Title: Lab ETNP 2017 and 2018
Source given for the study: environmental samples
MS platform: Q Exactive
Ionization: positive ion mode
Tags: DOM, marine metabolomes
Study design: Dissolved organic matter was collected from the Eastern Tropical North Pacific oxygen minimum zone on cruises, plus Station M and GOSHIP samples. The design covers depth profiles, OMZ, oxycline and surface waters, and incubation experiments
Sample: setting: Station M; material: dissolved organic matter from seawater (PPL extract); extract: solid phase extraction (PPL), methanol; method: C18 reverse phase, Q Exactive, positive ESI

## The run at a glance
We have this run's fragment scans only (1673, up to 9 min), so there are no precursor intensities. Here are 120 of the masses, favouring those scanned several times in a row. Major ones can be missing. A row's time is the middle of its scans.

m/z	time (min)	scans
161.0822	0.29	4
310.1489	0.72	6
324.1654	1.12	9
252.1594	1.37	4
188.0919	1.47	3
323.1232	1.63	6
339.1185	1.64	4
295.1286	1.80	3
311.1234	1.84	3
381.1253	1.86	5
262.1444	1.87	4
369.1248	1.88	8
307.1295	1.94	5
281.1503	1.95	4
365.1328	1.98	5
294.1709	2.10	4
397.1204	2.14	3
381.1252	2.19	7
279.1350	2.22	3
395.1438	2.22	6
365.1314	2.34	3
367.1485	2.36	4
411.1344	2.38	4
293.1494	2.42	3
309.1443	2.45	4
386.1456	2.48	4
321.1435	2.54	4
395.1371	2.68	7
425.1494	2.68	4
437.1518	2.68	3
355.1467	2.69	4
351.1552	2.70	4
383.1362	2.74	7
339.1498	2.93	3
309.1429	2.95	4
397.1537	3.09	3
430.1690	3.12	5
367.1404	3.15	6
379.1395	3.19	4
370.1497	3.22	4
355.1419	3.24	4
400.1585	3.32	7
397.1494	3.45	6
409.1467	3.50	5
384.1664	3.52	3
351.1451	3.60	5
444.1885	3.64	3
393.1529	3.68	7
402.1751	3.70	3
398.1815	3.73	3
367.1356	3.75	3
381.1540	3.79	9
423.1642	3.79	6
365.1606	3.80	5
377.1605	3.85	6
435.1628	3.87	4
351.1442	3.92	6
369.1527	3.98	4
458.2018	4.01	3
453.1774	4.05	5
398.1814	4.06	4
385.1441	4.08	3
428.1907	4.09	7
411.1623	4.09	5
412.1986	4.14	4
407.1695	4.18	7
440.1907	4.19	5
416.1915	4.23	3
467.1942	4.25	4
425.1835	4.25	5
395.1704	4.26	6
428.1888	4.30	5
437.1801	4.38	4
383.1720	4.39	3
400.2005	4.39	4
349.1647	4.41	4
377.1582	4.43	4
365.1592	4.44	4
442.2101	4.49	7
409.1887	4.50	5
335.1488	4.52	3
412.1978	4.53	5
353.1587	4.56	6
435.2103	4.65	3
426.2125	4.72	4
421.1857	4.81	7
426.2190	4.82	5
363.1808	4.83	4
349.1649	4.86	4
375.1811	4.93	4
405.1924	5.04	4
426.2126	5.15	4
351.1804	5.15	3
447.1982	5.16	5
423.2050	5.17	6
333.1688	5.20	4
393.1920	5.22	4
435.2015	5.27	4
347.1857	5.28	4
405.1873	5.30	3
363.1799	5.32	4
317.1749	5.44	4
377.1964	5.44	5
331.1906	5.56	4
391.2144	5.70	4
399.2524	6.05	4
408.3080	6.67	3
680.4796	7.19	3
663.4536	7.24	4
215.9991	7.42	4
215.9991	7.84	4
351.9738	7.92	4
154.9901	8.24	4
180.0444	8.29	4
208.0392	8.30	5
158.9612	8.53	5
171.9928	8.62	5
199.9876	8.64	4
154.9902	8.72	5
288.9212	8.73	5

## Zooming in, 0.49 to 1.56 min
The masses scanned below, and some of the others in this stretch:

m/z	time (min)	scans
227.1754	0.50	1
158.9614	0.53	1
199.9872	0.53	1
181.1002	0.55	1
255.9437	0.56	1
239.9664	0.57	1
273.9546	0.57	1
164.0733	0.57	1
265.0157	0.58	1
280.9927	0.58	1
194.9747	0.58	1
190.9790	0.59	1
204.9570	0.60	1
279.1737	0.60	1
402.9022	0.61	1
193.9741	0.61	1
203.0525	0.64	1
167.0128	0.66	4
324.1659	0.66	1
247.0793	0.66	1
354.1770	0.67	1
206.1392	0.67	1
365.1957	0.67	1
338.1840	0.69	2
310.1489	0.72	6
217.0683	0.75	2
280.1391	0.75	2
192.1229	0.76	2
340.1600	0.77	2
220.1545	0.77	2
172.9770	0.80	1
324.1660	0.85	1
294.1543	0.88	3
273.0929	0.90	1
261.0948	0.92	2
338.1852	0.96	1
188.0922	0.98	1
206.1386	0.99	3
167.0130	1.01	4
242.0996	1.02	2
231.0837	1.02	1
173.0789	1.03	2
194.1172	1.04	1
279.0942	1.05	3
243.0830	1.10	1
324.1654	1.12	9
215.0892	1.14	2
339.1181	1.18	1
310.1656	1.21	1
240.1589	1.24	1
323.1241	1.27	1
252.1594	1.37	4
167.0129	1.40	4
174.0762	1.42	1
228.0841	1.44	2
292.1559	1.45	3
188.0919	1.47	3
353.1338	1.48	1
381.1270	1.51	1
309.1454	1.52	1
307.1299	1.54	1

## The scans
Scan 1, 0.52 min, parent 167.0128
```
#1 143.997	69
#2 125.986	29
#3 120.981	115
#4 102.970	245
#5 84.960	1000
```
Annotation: Reads as inorganic or metal-containing ion. Confidence 0.80.

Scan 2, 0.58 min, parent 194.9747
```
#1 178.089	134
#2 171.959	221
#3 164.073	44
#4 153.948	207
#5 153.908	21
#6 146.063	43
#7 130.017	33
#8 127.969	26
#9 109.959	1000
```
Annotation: Reads as inorganic or metal-containing ion. Confidence 0.80.

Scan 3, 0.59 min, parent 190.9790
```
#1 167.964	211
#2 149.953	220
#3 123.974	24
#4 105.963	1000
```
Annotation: Reads as inorganic or metal-containing ion. Confidence 0.80.

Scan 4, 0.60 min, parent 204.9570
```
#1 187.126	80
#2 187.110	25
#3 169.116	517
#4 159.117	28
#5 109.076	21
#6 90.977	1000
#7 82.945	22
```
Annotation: Reads as inorganic or metal-containing ion. This scan alone may not settle the call. Confidence 0.78.

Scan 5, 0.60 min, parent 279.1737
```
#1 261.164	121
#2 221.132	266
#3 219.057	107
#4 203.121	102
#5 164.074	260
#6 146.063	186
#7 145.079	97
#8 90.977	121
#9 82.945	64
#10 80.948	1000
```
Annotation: Tentative composition C12H27N2O3S+.

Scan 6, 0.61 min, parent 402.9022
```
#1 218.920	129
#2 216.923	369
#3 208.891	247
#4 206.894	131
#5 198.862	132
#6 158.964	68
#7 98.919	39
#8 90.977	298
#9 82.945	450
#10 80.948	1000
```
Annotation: Reads as inorganic or metal-containing ion. Confidence 0.80.

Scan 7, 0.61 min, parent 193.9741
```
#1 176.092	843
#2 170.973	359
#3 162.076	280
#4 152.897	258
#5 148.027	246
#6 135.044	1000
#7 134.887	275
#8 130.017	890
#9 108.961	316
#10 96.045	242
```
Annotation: Formula: undetermined. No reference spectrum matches.

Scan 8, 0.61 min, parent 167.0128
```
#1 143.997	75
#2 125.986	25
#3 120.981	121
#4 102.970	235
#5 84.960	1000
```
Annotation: Reads as inorganic or metal-containing ion. Confidence 0.80.

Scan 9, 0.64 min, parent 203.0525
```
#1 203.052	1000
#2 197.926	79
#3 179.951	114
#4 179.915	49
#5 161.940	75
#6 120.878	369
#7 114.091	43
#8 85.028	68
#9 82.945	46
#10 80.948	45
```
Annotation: The ion is C6H12NaO6+. This scan alone may not settle the call.

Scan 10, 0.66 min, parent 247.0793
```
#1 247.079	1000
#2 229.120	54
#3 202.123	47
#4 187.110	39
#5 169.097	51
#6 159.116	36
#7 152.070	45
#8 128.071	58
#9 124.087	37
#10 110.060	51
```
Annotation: Tentative composition C8H16NaO7+. This scan alone may not settle the call.

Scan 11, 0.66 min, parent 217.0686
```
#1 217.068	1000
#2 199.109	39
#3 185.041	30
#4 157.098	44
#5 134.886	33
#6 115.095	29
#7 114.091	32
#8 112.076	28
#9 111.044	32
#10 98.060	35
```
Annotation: Reads as inorganic or metal-containing ion. This scan alone may not settle the call. Confidence 0.78.

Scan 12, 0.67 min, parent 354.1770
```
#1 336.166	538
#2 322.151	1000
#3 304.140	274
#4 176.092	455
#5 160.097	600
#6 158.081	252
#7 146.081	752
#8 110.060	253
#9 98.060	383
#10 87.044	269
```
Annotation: Mass differences fit H2O to 336.166, CH4O to 322.151. By mass alone: 160.097 C7H14NO3+, 158.081 C7H12NO3+, 146.081 C6H12NO3+, 110.060 C6H8NO+, 98.060 C5H8NO+, 87.044 C4H7O2+. Tentative formulas, best first: C14H28NO9+ 0.39. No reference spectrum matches.

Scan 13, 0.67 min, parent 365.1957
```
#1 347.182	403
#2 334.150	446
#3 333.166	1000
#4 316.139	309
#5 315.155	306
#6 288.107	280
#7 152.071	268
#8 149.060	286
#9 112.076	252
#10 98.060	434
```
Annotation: Tentative composition C20H29O6+.

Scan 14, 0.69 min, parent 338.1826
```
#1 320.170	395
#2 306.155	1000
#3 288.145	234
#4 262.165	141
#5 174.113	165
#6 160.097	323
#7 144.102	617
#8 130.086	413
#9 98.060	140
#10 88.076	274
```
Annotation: By mass alone: 174.113 C8H16NO3+, 160.097 C7H14NO3+, 144.102 C7H14NO2+, 130.086 C6H12NO2+, 98.060 C5H8NO+, 88.076 C4H10NO+. Formula: undetermined. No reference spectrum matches.

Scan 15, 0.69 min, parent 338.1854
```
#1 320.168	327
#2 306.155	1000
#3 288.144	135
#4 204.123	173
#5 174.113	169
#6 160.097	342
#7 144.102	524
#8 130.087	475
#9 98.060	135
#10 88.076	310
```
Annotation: By mass alone: 174.113 C8H16NO3+, 160.097 C7H14NO3+, 144.102 C7H14NO2+, 130.087 C6H12NO2+, 98.060 C5H8NO+, 88.076 C4H10NO+. Formula: undetermined. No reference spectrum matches.

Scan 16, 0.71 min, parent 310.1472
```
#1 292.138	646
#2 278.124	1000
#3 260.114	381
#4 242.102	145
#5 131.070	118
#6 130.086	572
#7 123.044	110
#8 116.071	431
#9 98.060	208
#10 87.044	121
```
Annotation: Mass differences fit H2O to 292.138. By mass alone: 131.070 C6H11O3+, 130.086 C6H12NO2+, 123.044 C7H7O2+, 116.071 C5H10NO2+, 98.060 C5H8NO+, 87.044 C4H7O2+. Formula: undetermined. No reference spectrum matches.

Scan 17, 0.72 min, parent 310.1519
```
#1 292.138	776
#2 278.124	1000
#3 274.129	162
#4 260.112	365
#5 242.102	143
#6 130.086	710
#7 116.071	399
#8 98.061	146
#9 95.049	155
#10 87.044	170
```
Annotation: By mass alone: 130.086 C6H12NO2+, 116.071 C5H10NO2+, 98.061 C5H8NO+, 95.049 C6H7O+, 87.044 C4H7O2+. Formula: undetermined. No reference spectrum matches.

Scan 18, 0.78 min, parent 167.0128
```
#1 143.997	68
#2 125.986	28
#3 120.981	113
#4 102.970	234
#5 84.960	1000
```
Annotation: Reads as inorganic or metal-containing ion. Confidence 0.80.

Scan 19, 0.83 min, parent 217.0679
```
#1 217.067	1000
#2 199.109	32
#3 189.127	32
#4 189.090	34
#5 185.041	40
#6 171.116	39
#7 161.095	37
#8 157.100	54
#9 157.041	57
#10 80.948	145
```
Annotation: Tentative composition C7H14NaO6+. Another ion of the same compound would help confirm this.

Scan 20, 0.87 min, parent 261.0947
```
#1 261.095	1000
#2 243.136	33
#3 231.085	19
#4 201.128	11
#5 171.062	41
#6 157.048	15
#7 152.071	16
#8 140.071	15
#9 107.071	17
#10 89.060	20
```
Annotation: Mass differences fit CH2O to 231.085. By mass alone: 152.071 C8H10NO2+, 140.071 C7H10NO2+, 107.071 C4H11O3+, 89.060 C4H9O2+. Often a marker: 89.060 (polyethylene glycol unit); isomers are possible. Formula: undetermined. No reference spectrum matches.

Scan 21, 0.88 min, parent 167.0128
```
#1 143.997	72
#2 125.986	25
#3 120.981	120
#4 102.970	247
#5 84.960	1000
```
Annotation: Reads as inorganic or metal-containing ion. Confidence 0.80.

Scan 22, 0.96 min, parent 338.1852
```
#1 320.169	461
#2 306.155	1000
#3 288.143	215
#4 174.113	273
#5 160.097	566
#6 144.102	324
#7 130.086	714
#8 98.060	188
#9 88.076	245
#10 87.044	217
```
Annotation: By mass alone: 174.113 C8H16NO3+, 160.097 C7H14NO3+, 144.102 C7H14NO2+, 130.086 C6H12NO2+, 98.060 C5H8NO+, 88.076 C4H10NO+, 87.044 C4H7O2+. Formula: undetermined. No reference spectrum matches.

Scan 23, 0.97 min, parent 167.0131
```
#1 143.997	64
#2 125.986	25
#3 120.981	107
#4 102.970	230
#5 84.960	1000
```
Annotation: Reads as inorganic or metal-containing ion. Confidence 0.80.

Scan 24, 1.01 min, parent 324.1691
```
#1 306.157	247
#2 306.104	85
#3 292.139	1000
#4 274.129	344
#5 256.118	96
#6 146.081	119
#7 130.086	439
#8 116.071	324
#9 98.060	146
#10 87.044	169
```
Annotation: By mass alone: 146.081 C6H12NO3+, 130.086 C6H12NO2+, 116.071 C5H10NO2+, 98.060 C5H8NO+, 87.044 C4H7O2+. Formula: undetermined. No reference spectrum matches.

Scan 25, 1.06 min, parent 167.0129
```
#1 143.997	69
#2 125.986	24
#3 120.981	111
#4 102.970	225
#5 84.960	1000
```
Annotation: Reads as inorganic or metal-containing ion. Confidence 0.80.

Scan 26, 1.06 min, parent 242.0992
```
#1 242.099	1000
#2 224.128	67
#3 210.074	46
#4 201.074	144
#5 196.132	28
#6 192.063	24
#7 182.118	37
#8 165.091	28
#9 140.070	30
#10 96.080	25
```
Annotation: Tentative composition C9H17NNaO5+. This scan alone may not settle the call. Confidence 0.75.
Peak formulas, by exact mass: 96.080 = C6H10N+; 140.070 = C7H10NO2+; 201.074 = C7H14NaO5+ loss of C2H3N; 210.074 = C8H13NNaO4+ loss of CH4O; 242.099 = C9H17NNaO5+ (precursor)

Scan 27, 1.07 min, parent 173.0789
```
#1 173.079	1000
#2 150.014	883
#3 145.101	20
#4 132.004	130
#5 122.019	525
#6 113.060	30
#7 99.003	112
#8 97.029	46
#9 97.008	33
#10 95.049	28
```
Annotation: Tentative composition C6H14NaO4+. This scan alone may not settle the call. Much of the strong signal is not assigned to this ion.

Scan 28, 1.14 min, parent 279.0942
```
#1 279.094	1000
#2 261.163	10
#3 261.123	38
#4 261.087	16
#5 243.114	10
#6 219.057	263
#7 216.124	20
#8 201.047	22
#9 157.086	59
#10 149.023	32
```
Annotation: The ion is C18H16OP+.

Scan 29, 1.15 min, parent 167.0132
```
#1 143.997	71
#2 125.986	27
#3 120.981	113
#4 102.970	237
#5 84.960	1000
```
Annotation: Reads as inorganic or metal-containing ion. Confidence 0.80.

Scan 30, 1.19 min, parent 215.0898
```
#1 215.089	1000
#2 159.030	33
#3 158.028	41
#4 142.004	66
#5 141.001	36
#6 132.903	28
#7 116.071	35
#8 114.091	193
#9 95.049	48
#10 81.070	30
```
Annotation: Tentative composition C8H16NaO5+. This scan alone may not settle the call.

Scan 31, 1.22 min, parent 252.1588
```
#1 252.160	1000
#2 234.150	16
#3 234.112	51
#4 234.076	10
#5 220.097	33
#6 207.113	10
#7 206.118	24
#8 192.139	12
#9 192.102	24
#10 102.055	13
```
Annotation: Tentative composition C14H22NO3+.

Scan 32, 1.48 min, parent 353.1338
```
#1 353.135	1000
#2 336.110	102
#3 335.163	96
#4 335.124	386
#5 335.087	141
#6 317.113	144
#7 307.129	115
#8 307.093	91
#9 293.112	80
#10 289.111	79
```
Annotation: Tentative composition C16H21N2O7+. Confidence 0.75.
Peak formulas, by exact mass: 307.093 = C14H15N2O6+ loss of C2H6O; 307.129 = C15H19N2O5+ loss of CH2O2; 317.113 = C16H17N2O5+ loss of 2 H2O; 335.124 = C16H19N2O6+ loss of H2O; 353.135 = C16H21N2O7+ (precursor)

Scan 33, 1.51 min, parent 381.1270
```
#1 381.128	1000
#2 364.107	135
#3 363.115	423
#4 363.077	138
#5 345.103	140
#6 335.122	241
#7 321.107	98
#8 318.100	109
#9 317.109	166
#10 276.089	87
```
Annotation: Mass differences fit CH2O2 to 335.122, C2H4O2 to 321.107. Tentative formulas, best first: C21H21N2O3S+ 0.58. Top candidate: [M+H]+ of C21H20N2O3S. If C21H21N2O3S+: fragment formulas: 363.115 C21H19N2O2S+, 335.122 C20H19N2OS+. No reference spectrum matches.

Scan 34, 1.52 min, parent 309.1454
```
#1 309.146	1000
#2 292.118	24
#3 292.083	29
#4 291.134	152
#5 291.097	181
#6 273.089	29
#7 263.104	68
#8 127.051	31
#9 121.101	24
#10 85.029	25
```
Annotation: Tentative composition C15H21N2O5+. Confidence 0.59.
Peak formulas, by exact mass: 85.029 = C4H5O2+; 121.101 = C9H13+; 127.051 = C5H7N2O2+; 291.134 = C15H19N2O4+ loss of H2O; 292.118 = C15H18NO5+ loss of NH3; 309.146 = C15H21N2O5+ (precursor)

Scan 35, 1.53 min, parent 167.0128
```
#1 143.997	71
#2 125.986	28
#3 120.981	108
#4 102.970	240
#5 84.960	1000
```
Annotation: Reads as inorganic or metal-containing ion. Confidence 0.80.

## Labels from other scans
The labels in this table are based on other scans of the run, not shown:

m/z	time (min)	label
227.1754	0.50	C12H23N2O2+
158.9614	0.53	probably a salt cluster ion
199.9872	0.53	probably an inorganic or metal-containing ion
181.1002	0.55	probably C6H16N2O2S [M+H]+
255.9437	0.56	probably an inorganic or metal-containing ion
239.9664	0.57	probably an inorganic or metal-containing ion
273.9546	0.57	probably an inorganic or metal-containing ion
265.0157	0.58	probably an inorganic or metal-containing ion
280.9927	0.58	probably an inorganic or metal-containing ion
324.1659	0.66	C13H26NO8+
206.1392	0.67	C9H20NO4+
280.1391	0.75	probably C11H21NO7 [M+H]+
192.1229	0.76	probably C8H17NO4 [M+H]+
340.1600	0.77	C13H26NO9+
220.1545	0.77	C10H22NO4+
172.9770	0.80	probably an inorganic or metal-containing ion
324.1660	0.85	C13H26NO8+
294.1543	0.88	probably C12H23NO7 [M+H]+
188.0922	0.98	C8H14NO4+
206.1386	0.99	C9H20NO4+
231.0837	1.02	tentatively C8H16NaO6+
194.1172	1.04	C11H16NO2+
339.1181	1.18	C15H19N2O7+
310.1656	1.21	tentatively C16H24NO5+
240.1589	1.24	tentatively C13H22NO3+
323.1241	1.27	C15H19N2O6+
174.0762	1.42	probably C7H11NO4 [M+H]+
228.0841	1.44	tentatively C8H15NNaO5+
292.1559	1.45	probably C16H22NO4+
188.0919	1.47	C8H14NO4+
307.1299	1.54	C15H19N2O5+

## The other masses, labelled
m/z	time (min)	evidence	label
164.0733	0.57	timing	probably [M+H-NH3]+ of the molecule that gives 181.1002 (C6H16N2O2S)
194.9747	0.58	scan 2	probably an inorganic or metal-containing ion
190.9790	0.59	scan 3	probably an inorganic or metal-containing ion
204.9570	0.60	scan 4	probably an inorganic or metal-containing ion
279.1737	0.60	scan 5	tentatively C12H27N2O3S+
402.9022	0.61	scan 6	probably an inorganic or metal-containing ion
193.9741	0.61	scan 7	unknown
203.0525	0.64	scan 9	probably C6H12NaO6+
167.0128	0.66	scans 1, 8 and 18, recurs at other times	probably an inorganic or metal-containing ion (perhaps background, or a peak's tail)
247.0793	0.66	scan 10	tentatively C8H16NaO7+
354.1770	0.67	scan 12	unknown
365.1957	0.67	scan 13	tentatively C20H29O6+
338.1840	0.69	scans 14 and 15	unknown
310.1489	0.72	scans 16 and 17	unknown
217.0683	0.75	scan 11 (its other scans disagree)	probably an inorganic or metal-containing ion
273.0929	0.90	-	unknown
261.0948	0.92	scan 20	unknown
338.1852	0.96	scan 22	unknown
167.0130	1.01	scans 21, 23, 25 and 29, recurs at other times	probably an inorganic or metal-containing ion (perhaps background, or a peak's tail)
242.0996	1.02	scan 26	tentatively C9H17NNaO5+
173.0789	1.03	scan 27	tentatively C6H14NaO4+ (the spectrum may be mixed)
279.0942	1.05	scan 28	probably C18H16OP+
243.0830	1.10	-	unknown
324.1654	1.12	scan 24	unknown
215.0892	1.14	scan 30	tentatively C8H16NaO5+
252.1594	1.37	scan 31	tentatively C14H22NO3+
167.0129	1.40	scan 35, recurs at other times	probably an inorganic or metal-containing ion (perhaps background, or a peak's tail)
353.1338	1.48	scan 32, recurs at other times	tentatively C16H21N2O7+ (perhaps background, or a peak's tail)
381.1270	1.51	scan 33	unknown
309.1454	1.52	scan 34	tentatively C15H21N2O5+

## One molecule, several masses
- At 0.55 min, 2 masses probably come from one molecule, C6H16N2O2S: 181.1002 [M+H]+ and 164.0733 [M+H-NH3]+.